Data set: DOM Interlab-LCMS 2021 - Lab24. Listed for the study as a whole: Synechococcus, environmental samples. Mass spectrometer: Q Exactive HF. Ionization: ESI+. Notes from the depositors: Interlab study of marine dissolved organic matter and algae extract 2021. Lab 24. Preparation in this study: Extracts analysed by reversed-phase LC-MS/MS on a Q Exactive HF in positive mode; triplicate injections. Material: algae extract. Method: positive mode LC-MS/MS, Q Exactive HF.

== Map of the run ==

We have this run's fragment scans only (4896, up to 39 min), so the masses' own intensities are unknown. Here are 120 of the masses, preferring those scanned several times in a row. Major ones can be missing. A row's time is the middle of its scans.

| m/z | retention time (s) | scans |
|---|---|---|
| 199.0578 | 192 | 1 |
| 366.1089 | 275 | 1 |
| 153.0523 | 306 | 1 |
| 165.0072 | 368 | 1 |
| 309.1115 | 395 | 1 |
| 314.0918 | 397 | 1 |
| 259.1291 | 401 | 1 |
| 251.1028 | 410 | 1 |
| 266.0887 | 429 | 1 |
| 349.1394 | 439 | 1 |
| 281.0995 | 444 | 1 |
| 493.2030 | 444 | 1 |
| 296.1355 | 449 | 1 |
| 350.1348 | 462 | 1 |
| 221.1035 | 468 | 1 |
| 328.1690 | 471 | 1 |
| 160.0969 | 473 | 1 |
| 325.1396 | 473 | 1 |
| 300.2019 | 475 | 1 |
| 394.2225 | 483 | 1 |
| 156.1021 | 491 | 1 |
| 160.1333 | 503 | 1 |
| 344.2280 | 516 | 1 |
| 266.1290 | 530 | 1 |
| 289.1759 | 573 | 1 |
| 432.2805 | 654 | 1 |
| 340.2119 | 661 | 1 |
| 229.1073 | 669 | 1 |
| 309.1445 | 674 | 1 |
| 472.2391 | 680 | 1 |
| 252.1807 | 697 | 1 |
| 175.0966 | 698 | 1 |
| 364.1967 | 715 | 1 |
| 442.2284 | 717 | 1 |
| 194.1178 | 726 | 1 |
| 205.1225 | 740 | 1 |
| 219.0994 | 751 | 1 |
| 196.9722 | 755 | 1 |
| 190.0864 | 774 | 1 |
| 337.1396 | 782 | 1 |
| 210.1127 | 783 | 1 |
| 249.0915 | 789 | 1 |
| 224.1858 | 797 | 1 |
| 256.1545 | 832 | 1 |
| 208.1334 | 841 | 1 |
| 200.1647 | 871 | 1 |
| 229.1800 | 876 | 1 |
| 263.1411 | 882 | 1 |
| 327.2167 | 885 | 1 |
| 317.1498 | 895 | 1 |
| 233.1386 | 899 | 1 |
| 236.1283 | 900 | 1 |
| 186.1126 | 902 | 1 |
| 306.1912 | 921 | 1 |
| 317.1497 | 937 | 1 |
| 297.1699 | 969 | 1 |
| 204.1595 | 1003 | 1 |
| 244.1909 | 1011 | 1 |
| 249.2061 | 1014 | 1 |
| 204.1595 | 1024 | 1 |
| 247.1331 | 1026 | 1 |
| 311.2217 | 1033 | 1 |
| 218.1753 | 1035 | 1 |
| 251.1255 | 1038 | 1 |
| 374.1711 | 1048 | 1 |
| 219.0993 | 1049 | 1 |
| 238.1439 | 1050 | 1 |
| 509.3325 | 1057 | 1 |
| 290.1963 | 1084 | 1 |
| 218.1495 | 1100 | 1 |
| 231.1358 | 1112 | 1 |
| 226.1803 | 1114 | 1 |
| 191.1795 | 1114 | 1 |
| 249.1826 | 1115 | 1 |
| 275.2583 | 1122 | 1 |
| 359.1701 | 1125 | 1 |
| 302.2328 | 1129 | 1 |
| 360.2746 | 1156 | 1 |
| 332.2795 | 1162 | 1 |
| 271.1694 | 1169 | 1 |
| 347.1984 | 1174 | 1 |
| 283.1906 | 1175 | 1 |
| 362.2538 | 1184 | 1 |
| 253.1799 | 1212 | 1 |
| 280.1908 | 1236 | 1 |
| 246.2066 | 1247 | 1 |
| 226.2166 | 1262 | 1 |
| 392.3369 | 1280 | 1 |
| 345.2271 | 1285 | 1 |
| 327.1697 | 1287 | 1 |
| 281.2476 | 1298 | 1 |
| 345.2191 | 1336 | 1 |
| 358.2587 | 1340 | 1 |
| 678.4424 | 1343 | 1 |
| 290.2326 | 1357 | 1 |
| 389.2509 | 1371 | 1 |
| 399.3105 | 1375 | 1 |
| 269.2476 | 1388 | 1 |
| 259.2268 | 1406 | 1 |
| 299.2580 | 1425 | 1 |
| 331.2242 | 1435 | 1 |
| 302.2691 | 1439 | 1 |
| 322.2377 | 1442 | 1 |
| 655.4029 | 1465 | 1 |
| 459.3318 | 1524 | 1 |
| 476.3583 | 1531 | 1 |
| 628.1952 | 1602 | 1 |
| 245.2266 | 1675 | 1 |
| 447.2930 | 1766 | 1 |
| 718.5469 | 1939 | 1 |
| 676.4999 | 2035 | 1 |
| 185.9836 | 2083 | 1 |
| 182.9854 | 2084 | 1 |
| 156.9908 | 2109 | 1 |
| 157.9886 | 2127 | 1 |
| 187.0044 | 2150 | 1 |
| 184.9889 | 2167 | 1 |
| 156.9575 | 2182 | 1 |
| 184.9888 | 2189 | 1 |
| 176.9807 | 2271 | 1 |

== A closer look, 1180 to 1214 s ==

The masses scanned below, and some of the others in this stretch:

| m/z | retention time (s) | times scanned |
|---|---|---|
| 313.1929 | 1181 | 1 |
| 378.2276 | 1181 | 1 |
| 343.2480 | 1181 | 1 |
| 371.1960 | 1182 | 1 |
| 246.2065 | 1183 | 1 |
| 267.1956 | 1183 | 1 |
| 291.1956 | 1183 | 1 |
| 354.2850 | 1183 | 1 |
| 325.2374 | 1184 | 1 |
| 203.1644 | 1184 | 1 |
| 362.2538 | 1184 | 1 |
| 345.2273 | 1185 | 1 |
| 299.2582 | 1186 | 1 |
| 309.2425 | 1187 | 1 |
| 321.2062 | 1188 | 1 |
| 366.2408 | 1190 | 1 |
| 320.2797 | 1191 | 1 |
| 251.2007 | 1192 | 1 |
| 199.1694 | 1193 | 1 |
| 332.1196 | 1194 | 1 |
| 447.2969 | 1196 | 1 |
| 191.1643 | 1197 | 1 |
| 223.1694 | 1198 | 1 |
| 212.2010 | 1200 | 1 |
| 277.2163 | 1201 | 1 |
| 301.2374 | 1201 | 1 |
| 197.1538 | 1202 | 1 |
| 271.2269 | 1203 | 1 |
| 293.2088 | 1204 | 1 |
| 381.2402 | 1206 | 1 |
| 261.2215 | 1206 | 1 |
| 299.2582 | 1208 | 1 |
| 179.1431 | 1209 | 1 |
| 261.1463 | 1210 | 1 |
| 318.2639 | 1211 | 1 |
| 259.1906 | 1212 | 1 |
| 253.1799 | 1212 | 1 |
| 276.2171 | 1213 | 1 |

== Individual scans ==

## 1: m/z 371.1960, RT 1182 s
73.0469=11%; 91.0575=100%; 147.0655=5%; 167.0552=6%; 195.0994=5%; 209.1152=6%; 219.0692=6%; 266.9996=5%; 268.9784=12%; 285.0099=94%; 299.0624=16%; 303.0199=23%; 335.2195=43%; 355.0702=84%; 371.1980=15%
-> Reads as siloxane background ion.

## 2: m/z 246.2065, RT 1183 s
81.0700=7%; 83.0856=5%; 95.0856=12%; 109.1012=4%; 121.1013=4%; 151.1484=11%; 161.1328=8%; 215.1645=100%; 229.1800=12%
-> The ion is C13H28NO3+.
Annotated peaks: 229.1800 C13H25O3+; 215.1645 C12H23O3+; 161.1328 C12H17+; 151.1484 C11H19+; 109.1012 C8H13+; 95.0856 C7H11+; 83.0856 C6H11+; 81.0700 C6H9+

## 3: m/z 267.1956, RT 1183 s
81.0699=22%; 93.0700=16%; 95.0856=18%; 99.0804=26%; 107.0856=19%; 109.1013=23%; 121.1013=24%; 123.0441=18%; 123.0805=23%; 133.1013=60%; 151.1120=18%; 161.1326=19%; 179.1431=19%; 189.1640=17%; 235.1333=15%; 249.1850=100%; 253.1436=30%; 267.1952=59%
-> The ion is C16H27O3+.
Annotated peaks: 267.1952 precursor; 249.1850 C16H25O2+; 189.1640 C14H21+; 179.1431 C12H19O+; 161.1326 C12H17+; 151.1120 C10H15O+; 133.1013 C10H13+; 123.0805 C8H11O+; 123.0441 C7H7O2+; 109.1013 C8H13+; 107.0856 C8H11+; 99.0804 C6H11O+; 95.0856 C7H11+; 93.0700 C7H9+; 81.0699 C6H9+

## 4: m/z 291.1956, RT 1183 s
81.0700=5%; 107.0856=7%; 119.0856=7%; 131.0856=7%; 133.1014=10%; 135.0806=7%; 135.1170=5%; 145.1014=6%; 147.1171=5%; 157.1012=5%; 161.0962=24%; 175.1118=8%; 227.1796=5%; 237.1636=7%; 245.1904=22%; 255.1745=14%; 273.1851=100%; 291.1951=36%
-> The ion is C18H27O3+.
Annotated peaks: 291.1951 precursor; 273.1851 C18H25O2+; 255.1745 C18H23O+; 245.1904 C17H25O+; 237.1636 C18H21+; 227.1796 C17H23+; 175.1118 C12H15O+; 161.0962 C11H13O+; 157.1012 C12H13+; 147.1171 C11H15+; 145.1014 C11H13+; 135.1170 C10H15+; 135.0806 C9H11O+; 133.1014 C10H13+; 131.0856 C10H11+; 119.0856 C9H11+; 107.0856 C8H11+; 81.0700 C6H9+

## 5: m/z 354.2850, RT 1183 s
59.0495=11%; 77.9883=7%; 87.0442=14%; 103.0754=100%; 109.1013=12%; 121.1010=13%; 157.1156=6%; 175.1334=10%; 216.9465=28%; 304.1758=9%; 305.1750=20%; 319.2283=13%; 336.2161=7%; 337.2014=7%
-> Tentative composition C17H40NO6+. The call may need more than this one scan.
Possible structures for C17H36O6 [M+NH4]+ (probability): CCOCC(C)OCC(C)OCC(C)OCC(C)OCC(C)O: 0.12; CCOC(C)COC(C)COC(C)COC(C)COC(C)CO: 0.09; other: 0.79
Annotated peaks: 175.1334 C9H19O3+; 109.1013 C8H13+; 103.0754 C5H11O2+; 87.0442 C4H7O2+; 59.0495 C3H7O+

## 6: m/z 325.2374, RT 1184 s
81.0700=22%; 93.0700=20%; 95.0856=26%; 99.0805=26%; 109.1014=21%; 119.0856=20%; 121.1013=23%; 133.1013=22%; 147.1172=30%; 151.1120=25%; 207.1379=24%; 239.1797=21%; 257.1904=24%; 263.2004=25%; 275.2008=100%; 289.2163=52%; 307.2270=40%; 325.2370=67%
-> The ion is C19H33O4+.
Annotated peaks: 325.2370 precursor; 307.2270 C19H31O3+; 289.2163 C19H29O2+; 275.2008 C18H27O2+; 263.2004 C17H27O2+; 257.1904 C18H25O+; 239.1797 C18H23+; 207.1379 C13H19O2+; 151.1120 C10H15O+; 147.1172 C11H15+; 133.1013 C10H13+; 119.0856 C9H11+; 109.1014 C8H13+; 99.0805 C6H11O+; 95.0856 C7H11+; 93.0700 C7H9+; 81.0700 C6H9+

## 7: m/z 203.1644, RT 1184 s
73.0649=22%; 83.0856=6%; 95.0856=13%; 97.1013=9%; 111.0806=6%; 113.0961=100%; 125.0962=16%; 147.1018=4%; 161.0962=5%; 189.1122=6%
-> Likely formula C11H22O3 ([M+H]+, ion C11H23O3+). Class: Fatty Acyls.
Annotated peaks: 147.1018 C7H15O3+; 125.0962 C8H13O+; 113.0961 C7H13O+; 111.0806 C7H11O+; 97.1013 C7H13+; 95.0856 C7H11+; 83.0856 C6H11+; 73.0649 C4H9O+

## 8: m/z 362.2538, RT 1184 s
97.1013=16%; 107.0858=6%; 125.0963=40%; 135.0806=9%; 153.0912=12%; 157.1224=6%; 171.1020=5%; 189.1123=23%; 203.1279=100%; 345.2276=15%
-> The ion is C18H36NO6+. Class: Fatty Acyls.
Annotated peaks: 345.2276 C18H33O6+; 203.1279 C10H19O4+; 189.1123 C9H17O4+; 171.1020 C9H15O3+; 157.1224 C9H17O2+; 153.0912 C9H13O2+; 135.0806 C9H11O+; 125.0963 C8H13O+; 107.0858 C8H11+; 97.1013 C7H13+

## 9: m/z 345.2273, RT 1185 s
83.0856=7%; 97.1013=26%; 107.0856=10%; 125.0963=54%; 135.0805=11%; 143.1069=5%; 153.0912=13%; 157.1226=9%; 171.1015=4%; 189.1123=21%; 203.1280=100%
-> Likely formula C18H32O6 ([M+H]+, ion C18H33O6+).
Annotated peaks: 203.1280 C10H19O4+; 189.1123 C9H17O4+; 171.1015 C9H15O3+; 157.1226 C9H17O2+; 153.0912 C9H13O2+; 143.1069 C8H15O2+; 135.0805 C9H11O+; 125.0963 C8H13O+; 107.0856 C8H11+; 97.1013 C7H13+; 83.0856 C6H11+

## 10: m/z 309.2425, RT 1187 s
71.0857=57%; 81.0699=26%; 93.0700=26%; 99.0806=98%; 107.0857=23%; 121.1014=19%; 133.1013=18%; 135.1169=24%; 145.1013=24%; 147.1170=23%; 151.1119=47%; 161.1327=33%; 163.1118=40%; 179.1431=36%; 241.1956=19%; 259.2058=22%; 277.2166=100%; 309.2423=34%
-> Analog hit: FA 18:3;O | [M+H]+ | delta +14.0157 | +CH2. That gives C19H32O3 ([M+H]+). Treat the relationship as a lead only.
Annotated peaks: 309.2423 precursor; 277.2166 C18H29O2+; 241.1956 C18H25+; 179.1431 C12H19O+; 163.1118 C11H15O+; 161.1327 C12H17+; 151.1119 C10H15O+; 147.1170 C11H15+; 145.1013 C11H13+; 135.1169 C10H15+; 133.1013 C10H13+; 107.0857 C8H11+; 99.0806 C6H11O+; 93.0700 C7H9+; 81.0699 C6H9+; 71.0857 C5H11+

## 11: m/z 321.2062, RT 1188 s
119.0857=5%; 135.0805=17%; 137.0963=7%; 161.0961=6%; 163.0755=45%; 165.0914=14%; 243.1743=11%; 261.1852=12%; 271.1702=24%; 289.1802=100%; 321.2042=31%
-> Likely formula C19H28O4 ([M+H]+, ion C19H29O4+).
Possible structures for C19H28O4 [M+H]+ (probability): CCC1=C(C=CC(=O)CCCCCCCC(=O)OC)CCC1=O: 0.17; other: 0.83
Annotated peaks: 321.2042 precursor; 289.1802 C18H25O3+; 271.1702 C18H23O2+; 261.1852 C17H25O2+; 243.1743 C17H23O+; 165.0914 C10H13O2+; 163.0755 C10H11O2+; 161.0961 C11H13O+; 137.0963 C9H13O+; 135.0805 C9H11O+; 119.0857 C9H11+

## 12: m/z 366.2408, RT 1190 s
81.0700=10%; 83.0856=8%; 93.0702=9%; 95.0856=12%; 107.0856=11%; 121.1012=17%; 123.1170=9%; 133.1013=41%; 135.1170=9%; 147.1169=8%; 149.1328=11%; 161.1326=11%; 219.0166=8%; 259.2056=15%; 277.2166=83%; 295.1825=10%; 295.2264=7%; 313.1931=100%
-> Tentative composition C18H37ClNO4+.
Annotated peaks: 313.1931 C18H30ClO2+; 295.1825 C18H28ClO+; 161.1326 C12H17+; 149.1328 C11H17+; 147.1169 C11H15+; 135.1170 C10H15+; 133.1013 C10H13+; 123.1170 C9H15+; 107.0856 C8H11+; 95.0856 C7H11+; 93.0702 C7H9+; 83.0856 C6H11+; 81.0700 C6H9+

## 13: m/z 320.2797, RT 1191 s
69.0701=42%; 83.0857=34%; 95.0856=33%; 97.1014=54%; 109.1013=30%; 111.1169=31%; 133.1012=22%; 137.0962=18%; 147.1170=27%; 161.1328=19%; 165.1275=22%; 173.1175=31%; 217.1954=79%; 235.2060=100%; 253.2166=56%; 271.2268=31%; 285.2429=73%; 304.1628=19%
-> Likely formula C17H34O4 ([M+NH4]+, ion C17H38NO4+).
Annotated peaks: 285.2429 C17H33O3+; 271.2268 C16H31O3+; 253.2166 C16H29O2+; 235.2060 C16H27O+; 217.1954 C16H25+; 173.1175 C9H17O3+; 165.1275 C11H17O+; 161.1328 C12H17+; 147.1170 C11H15+; 137.0962 C9H13O+; 133.1012 C10H13+; 111.1169 C8H15+; 109.1013 C8H13+; 97.1014 C7H13+; 95.0856 C7H11+; 83.0857 C6H11+; 69.0701 C5H9+

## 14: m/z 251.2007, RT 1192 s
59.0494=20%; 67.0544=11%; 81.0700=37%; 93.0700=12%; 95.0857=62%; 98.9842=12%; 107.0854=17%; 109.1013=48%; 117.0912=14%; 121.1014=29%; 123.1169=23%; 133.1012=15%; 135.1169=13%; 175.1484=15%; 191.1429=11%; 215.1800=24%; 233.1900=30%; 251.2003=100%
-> The ion is C16H27O2+.
Annotated peaks: 251.2003 precursor; 233.1900 C16H25O+; 215.1800 C16H23+; 191.1429 C13H19O+; 175.1484 C13H19+; 135.1169 C10H15+; 133.1012 C10H13+; 123.1169 C9H15+; 117.0912 C6H13O2+; 109.1013 C8H13+; 107.0854 C8H11+; 95.0857 C7H11+; 93.0700 C7H9+; 81.0700 C6H9+; 67.0544 C5H7+; 59.0494 C3H7O+

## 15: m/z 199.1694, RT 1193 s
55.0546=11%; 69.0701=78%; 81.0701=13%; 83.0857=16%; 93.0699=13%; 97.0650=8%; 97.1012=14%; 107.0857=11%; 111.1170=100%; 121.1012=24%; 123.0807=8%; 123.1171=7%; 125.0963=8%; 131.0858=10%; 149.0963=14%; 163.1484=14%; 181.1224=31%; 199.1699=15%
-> Likely formula C12H22O2 ([M+H]+, ion C12H23O2+).
Annotated peaks: 199.1699 precursor; 163.1484 C12H19+; 125.0963 C8H13O+; 123.1171 C9H15+; 111.1170 C8H15+; 107.0857 C8H11+; 97.1012 C7H13+; 97.0650 C6H9O+; 93.0699 C7H9+; 83.0857 C6H11+; 81.0701 C6H9+; 69.0701 C5H9+; 55.0546 C4H7+

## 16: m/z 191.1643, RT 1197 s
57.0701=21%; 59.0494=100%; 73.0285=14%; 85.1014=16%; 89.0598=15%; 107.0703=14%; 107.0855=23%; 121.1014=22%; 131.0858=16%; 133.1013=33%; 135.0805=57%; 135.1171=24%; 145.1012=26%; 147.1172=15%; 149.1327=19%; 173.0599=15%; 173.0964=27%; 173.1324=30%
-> The ion is C10H23O3+. This scan alone may not settle the call.

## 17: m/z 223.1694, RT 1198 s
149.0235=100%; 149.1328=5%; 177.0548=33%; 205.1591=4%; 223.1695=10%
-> The ion is C14H23O2+. Much of the strong signal is not assigned to this ion.

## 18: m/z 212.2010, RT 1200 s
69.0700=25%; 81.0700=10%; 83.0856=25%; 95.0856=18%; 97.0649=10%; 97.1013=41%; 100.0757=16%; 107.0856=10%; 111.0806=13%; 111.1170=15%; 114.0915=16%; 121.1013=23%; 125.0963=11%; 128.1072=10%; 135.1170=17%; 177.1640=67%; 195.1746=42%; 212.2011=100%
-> The ion is C13H26NO+.
Annotated peaks: 212.2011 precursor; 195.1746 C13H23O+; 177.1640 C13H21+; 135.1170 C10H15+; 128.1072 C7H14NO+; 125.0963 C8H13O+; 114.0915 C6H12NO+; 111.1170 C8H15+; 111.0806 C7H11O+; 107.0856 C8H11+; 100.0757 C5H10NO+; 97.1013 C7H13+; 97.0649 C6H9O+; 95.0856 C7H11+; 83.0856 C6H11+; 81.0700 C6H9+; 69.0700 C5H9+

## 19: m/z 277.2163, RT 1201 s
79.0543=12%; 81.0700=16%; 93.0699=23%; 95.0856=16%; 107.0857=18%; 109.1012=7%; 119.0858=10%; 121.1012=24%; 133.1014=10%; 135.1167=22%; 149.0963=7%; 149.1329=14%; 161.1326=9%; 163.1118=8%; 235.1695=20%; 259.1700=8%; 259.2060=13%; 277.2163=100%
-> The ion is C18H29O2+.
Annotated peaks: 277.2163 precursor; 259.2060 C18H27O+; 235.1695 C15H23O2+; 163.1118 C11H15O+; 161.1326 C12H17+; 149.1329 C11H17+; 149.0963 C10H13O+; 135.1167 C10H15+; 133.1014 C10H13+; 119.0858 C9H11+; 109.1012 C8H13+; 107.0857 C8H11+; 95.0856 C7H11+; 93.0699 C7H9+; 81.0700 C6H9+; 79.0543 C6H7+

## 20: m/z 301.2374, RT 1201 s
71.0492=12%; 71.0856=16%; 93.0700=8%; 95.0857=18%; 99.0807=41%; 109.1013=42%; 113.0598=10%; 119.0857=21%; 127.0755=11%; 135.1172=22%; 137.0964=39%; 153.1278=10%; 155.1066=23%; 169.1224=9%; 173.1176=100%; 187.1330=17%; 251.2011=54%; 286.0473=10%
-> Likely formula C17H32O4 ([M+H]+, ion C17H33O4+).
Annotated peaks: 251.2011 C16H27O2+; 187.1330 C10H19O3+; 173.1176 C9H17O3+; 169.1224 C10H17O2+; 155.1066 C9H15O2+; 153.1278 C10H17O+; 137.0964 C9H13O+; 135.1172 C10H15+; 127.0755 C7H11O2+; 119.0857 C9H11+; 113.0598 C6H9O2+; 109.1013 C8H13+; 99.0807 C6H11O+; 95.0857 C7H11+; 93.0700 C7H9+; 71.0856 C5H11+; 71.0492 C4H7O+

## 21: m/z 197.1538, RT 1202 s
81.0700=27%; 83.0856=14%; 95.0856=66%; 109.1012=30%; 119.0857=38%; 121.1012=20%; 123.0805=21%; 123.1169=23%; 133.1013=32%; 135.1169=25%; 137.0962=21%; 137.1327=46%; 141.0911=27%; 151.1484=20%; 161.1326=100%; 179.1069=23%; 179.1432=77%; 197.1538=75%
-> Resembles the [M+H-H2O]+ spectrum of 10-Hydroxydecanoic acid (O=C(O)CCCCCCCCCO, m/z 171.1380); the precursor differs by +C2H2. That gives C12H21O2+. Likely change: C2H2 more (two carbons and a double bond). The scaffold is a hypothesis.
Annotated peaks: 197.1538 precursor; 179.1432 C12H19O+; 161.1326 C12H17+; 141.0911 C8H13O2+; 137.1327 C10H17+; 137.0962 C9H13O+; 135.1169 C10H15+; 133.1013 C10H13+; 123.0805 C8H11O+; 119.0857 C9H11+; 109.1012 C8H13+; 95.0856 C7H11+; 83.0856 C6H11+; 81.0700 C6H9+

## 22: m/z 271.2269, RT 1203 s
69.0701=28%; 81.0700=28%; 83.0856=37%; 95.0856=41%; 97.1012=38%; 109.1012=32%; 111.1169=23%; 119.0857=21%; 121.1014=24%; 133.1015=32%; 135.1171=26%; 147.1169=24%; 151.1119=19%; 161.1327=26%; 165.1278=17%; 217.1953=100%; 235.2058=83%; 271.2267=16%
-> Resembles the [M+H]+ spectrum of 12-Hydroxy lauric acid (O=C(O)CCCCCCCCCCCO, m/z 217.1798); the precursor differs by +C4H6. Formula C16H30O3, [M+H]+. The scaffold is a hypothesis.
Annotated peaks: 271.2267 precursor; 235.2058 C16H27O+; 217.1953 C16H25+; 147.1169 C11H15+; 135.1171 C10H15+; 133.1015 C10H13+; 111.1169 C8H15+; 109.1012 C8H13+; 97.1012 C7H13+; 95.0856 C7H11+; 83.0856 C6H11+; 81.0700 C6H9+; 69.0701 C5H9+

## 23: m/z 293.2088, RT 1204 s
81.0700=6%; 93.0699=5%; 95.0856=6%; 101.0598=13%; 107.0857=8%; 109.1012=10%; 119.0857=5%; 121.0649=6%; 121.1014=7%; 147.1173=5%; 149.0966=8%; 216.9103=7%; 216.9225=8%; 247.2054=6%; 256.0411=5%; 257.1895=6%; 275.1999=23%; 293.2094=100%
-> Likely formula C16H30O3 ([M+Na]+, ion C16H30NaO3+). This ion alone may not settle the call.
Annotated peaks: 293.2094 precursor; 149.0966 C10H13O+; 147.1173 C11H15+; 121.0649 C8H9O+; 119.0857 C9H11+; 109.1012 C8H13+; 107.0857 C8H11+; 101.0598 C5H9O2+; 95.0856 C7H11+; 93.0699 C7H9+; 81.0700 C6H9+

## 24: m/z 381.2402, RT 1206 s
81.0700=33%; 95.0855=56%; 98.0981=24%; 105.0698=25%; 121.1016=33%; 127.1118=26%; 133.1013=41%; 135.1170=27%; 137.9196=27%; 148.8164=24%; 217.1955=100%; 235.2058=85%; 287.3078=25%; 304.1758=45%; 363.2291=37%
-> Losses from the precursor: H2O to 363.2291. Fragments with one fitting formula: 135.1170 C10H15+, 133.1013 C10H13+, 127.1118 C8H15O+, 105.0698 C8H9+, 95.0855 C7H11+, 81.0700 C6H9+.

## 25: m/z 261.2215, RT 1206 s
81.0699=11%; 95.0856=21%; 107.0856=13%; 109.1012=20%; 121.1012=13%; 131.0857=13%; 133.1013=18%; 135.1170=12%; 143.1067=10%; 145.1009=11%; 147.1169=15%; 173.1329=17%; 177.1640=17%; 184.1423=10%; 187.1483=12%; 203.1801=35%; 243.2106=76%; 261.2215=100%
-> The ion is C18H29O+.
Annotated peaks: 261.2215 precursor; 243.2106 C18H27+; 203.1801 C15H23+; 187.1483 C14H19+; 177.1640 C13H21+; 173.1329 C13H17+; 147.1169 C11H15+; 145.1009 C11H13+; 135.1170 C10H15+; 133.1013 C10H13+; 131.0857 C10H11+; 109.1012 C8H13+; 107.0856 C8H11+; 95.0856 C7H11+; 81.0699 C6H9+

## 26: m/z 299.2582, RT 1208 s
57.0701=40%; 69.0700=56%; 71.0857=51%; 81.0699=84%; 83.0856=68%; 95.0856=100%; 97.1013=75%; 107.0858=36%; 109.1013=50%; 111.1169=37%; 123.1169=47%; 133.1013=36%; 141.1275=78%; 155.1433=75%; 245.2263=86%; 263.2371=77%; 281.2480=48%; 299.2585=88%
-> The ion is C18H35O3+. Class: Fatty Acyls.
Annotated peaks: 299.2585 precursor; 281.2480 C18H33O2+; 263.2371 C18H31O+; 245.2263 C18H29+; 155.1433 C10H19O+; 141.1275 C9H17O+; 133.1013 C10H13+; 123.1169 C9H15+; 111.1169 C8H15+; 109.1013 C8H13+; 107.0858 C8H11+; 97.1013 C7H13+; 95.0856 C7H11+; 83.0856 C6H11+; 81.0699 C6H9+; 71.0857 C5H11+; 69.0700 C5H9+; 57.0701 C4H9+

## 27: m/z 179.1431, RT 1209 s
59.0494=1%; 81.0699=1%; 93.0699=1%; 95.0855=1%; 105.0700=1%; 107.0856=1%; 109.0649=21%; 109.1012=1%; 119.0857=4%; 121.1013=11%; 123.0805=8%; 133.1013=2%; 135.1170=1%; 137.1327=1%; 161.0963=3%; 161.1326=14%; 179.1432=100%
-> The ion is C12H19O+.
Annotated peaks: 179.1432 precursor; 161.1326 C12H17+; 137.1327 C10H17+; 135.1170 C10H15+; 133.1013 C10H13+; 123.0805 C8H11O+; 119.0857 C9H11+; 109.1012 C8H13+; 109.0649 C7H9O+; 107.0856 C8H11+; 105.0700 C8H9+; 95.0855 C7H11+; 93.0699 C7H9+; 81.0699 C6H9+; 59.0494 C3H7O+

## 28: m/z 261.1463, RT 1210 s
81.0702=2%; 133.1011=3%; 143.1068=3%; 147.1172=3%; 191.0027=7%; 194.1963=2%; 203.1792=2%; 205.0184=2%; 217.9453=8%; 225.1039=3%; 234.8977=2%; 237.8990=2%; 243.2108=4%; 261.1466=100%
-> The ion is C14H22NaO3+. This ion alone may not settle the call.

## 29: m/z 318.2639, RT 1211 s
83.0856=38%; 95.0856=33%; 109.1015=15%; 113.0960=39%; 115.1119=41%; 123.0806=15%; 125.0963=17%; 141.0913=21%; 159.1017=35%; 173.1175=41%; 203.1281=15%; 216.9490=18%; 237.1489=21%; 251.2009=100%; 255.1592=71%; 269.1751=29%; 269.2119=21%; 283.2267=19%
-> Likely formula C17H32O4 ([M+NH4]+, ion C17H36NO4+).
Possible structures for C17H32O4 [M+NH4]+ (probability): 16-methoxy-16-oxohexadecanoic acid, COC(=O)CCCCCCCCCCCCCCC(=O)O: 0.18; other: 0.82
Annotated peaks: 283.2267 C17H31O3+; 269.2119 C16H29O3+; 251.2009 C16H27O2+; 203.1281 C10H19O4+; 173.1175 C9H17O3+; 159.1017 C8H15O3+; 141.0913 C8H13O2+; 125.0963 C8H13O+; 123.0806 C8H11O+; 115.1119 C7H15O+; 113.0960 C7H13O+; 109.1015 C8H13+; 95.0856 C7H11+; 83.0856 C6H11+

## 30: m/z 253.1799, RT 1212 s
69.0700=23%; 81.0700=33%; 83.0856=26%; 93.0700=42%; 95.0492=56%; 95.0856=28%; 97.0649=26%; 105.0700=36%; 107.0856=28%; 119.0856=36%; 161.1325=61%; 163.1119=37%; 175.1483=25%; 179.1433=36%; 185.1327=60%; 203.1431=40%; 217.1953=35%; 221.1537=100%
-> Likely formula C15H24O3 ([M+H]+, ion C15H25O3+).
Annotated peaks: 221.1537 C14H21O2+; 203.1431 C14H19O+; 185.1327 C14H17+; 179.1433 C12H19O+; 175.1483 C13H19+; 163.1119 C11H15O+; 161.1325 C12H17+; 119.0856 C9H11+; 107.0856 C8H11+; 105.0700 C8H9+; 97.0649 C6H9O+; 95.0856 C7H11+; 95.0492 C6H7O+; 93.0700 C7H9+; 83.0856 C6H11+; 81.0700 C6H9+; 69.0700 C5H9+

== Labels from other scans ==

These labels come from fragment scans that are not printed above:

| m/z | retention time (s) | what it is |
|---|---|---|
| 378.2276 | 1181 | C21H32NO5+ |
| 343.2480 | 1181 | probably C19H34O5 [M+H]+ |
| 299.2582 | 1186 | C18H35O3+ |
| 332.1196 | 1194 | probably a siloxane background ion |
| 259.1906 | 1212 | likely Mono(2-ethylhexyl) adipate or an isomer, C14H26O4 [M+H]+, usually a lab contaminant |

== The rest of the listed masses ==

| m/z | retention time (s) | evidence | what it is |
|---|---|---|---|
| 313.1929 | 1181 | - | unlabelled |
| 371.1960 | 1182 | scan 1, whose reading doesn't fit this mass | unlabelled |
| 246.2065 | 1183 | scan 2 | C13H28NO3+ |
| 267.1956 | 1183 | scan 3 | C16H27O3+ |
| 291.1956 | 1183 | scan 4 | C18H27O3+ |
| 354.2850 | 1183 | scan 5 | tentatively C17H40NO6+ |
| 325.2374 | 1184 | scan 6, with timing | probably [M+H-H2O]+ of the molecule that gives 343.2480 (C19H34O5) |
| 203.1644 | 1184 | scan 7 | probably C11H22O3 [M+H]+ |
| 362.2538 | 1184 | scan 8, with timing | probably [M+NH4]+ of the molecule that gives 345.2273 (C18H32O6) |
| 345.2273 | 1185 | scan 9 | probably C18H32O6 [M+H]+ |
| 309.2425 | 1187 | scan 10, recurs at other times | probably C19H32O3 [M+H]+ (perhaps background, or a peak's tail) |
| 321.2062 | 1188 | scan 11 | probably C19H28O4 [M+H]+ |
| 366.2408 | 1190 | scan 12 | tentatively C18H37ClNO4+ |
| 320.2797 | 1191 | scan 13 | probably C17H34O4 [M+NH4]+ |
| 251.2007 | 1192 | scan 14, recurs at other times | C16H27O2+ (perhaps background, or a peak's tail) |
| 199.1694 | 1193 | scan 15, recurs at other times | probably C12H22O2 [M+H]+ (perhaps background, or a peak's tail) |
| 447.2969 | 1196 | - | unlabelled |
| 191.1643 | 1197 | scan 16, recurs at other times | probably C10H23O3+ (perhaps background, or a peak's tail) |
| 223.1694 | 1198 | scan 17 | probably C14H23O2+ (the spectrum may be mixed) |
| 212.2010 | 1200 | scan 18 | C13H26NO+ |
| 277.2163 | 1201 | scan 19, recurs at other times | C18H29O2+ (perhaps background, or a peak's tail) |
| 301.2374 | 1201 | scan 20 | probably C17H32O4 [M+H]+ |
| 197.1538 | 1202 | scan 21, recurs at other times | C12H21O2+ (perhaps background, or a peak's tail) |
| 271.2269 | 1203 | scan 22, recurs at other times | probably C16H30O3 [M+H]+ (perhaps background, or a peak's tail) |
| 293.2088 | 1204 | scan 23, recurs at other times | probably C16H30O3 [M+Na]+ (perhaps background, or a peak's tail) |
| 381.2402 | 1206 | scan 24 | unlabelled |
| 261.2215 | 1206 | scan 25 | C18H29O+ |
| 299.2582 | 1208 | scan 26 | C18H35O3+ |
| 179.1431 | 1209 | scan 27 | C12H19O+ |
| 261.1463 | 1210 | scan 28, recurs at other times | probably C14H22NaO3+ (perhaps background, or a peak's tail) |
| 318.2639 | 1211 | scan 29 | probably C17H32O4 [M+NH4]+ |
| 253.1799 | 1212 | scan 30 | probably C15H24O3 [M+H]+ |
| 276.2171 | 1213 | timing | probably [M+NH4]+ of the molecule that gives 259.1906 (likely Mono(2-ethylhexyl) adipate or an isomer), usually a lab contaminant |

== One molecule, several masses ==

- At 1181 s, 2 masses probably come from one molecule, C19H34O5: 343.2480 [M+H]+ and 325.2374 [M+H-H2O]+.
- At 1185 s, 2 masses probably come from one molecule, C18H32O6: 345.2273 [M+H]+ and 362.2538 [M+NH4]+.
- At 1212 s, 2 masses probably come from one molecule, likely Mono(2-ethylhexyl) adipate or an isomer (C14H26O4), usually a lab contaminant: 259.1906 [M+H]+ and 276.2171 [M+NH4]+.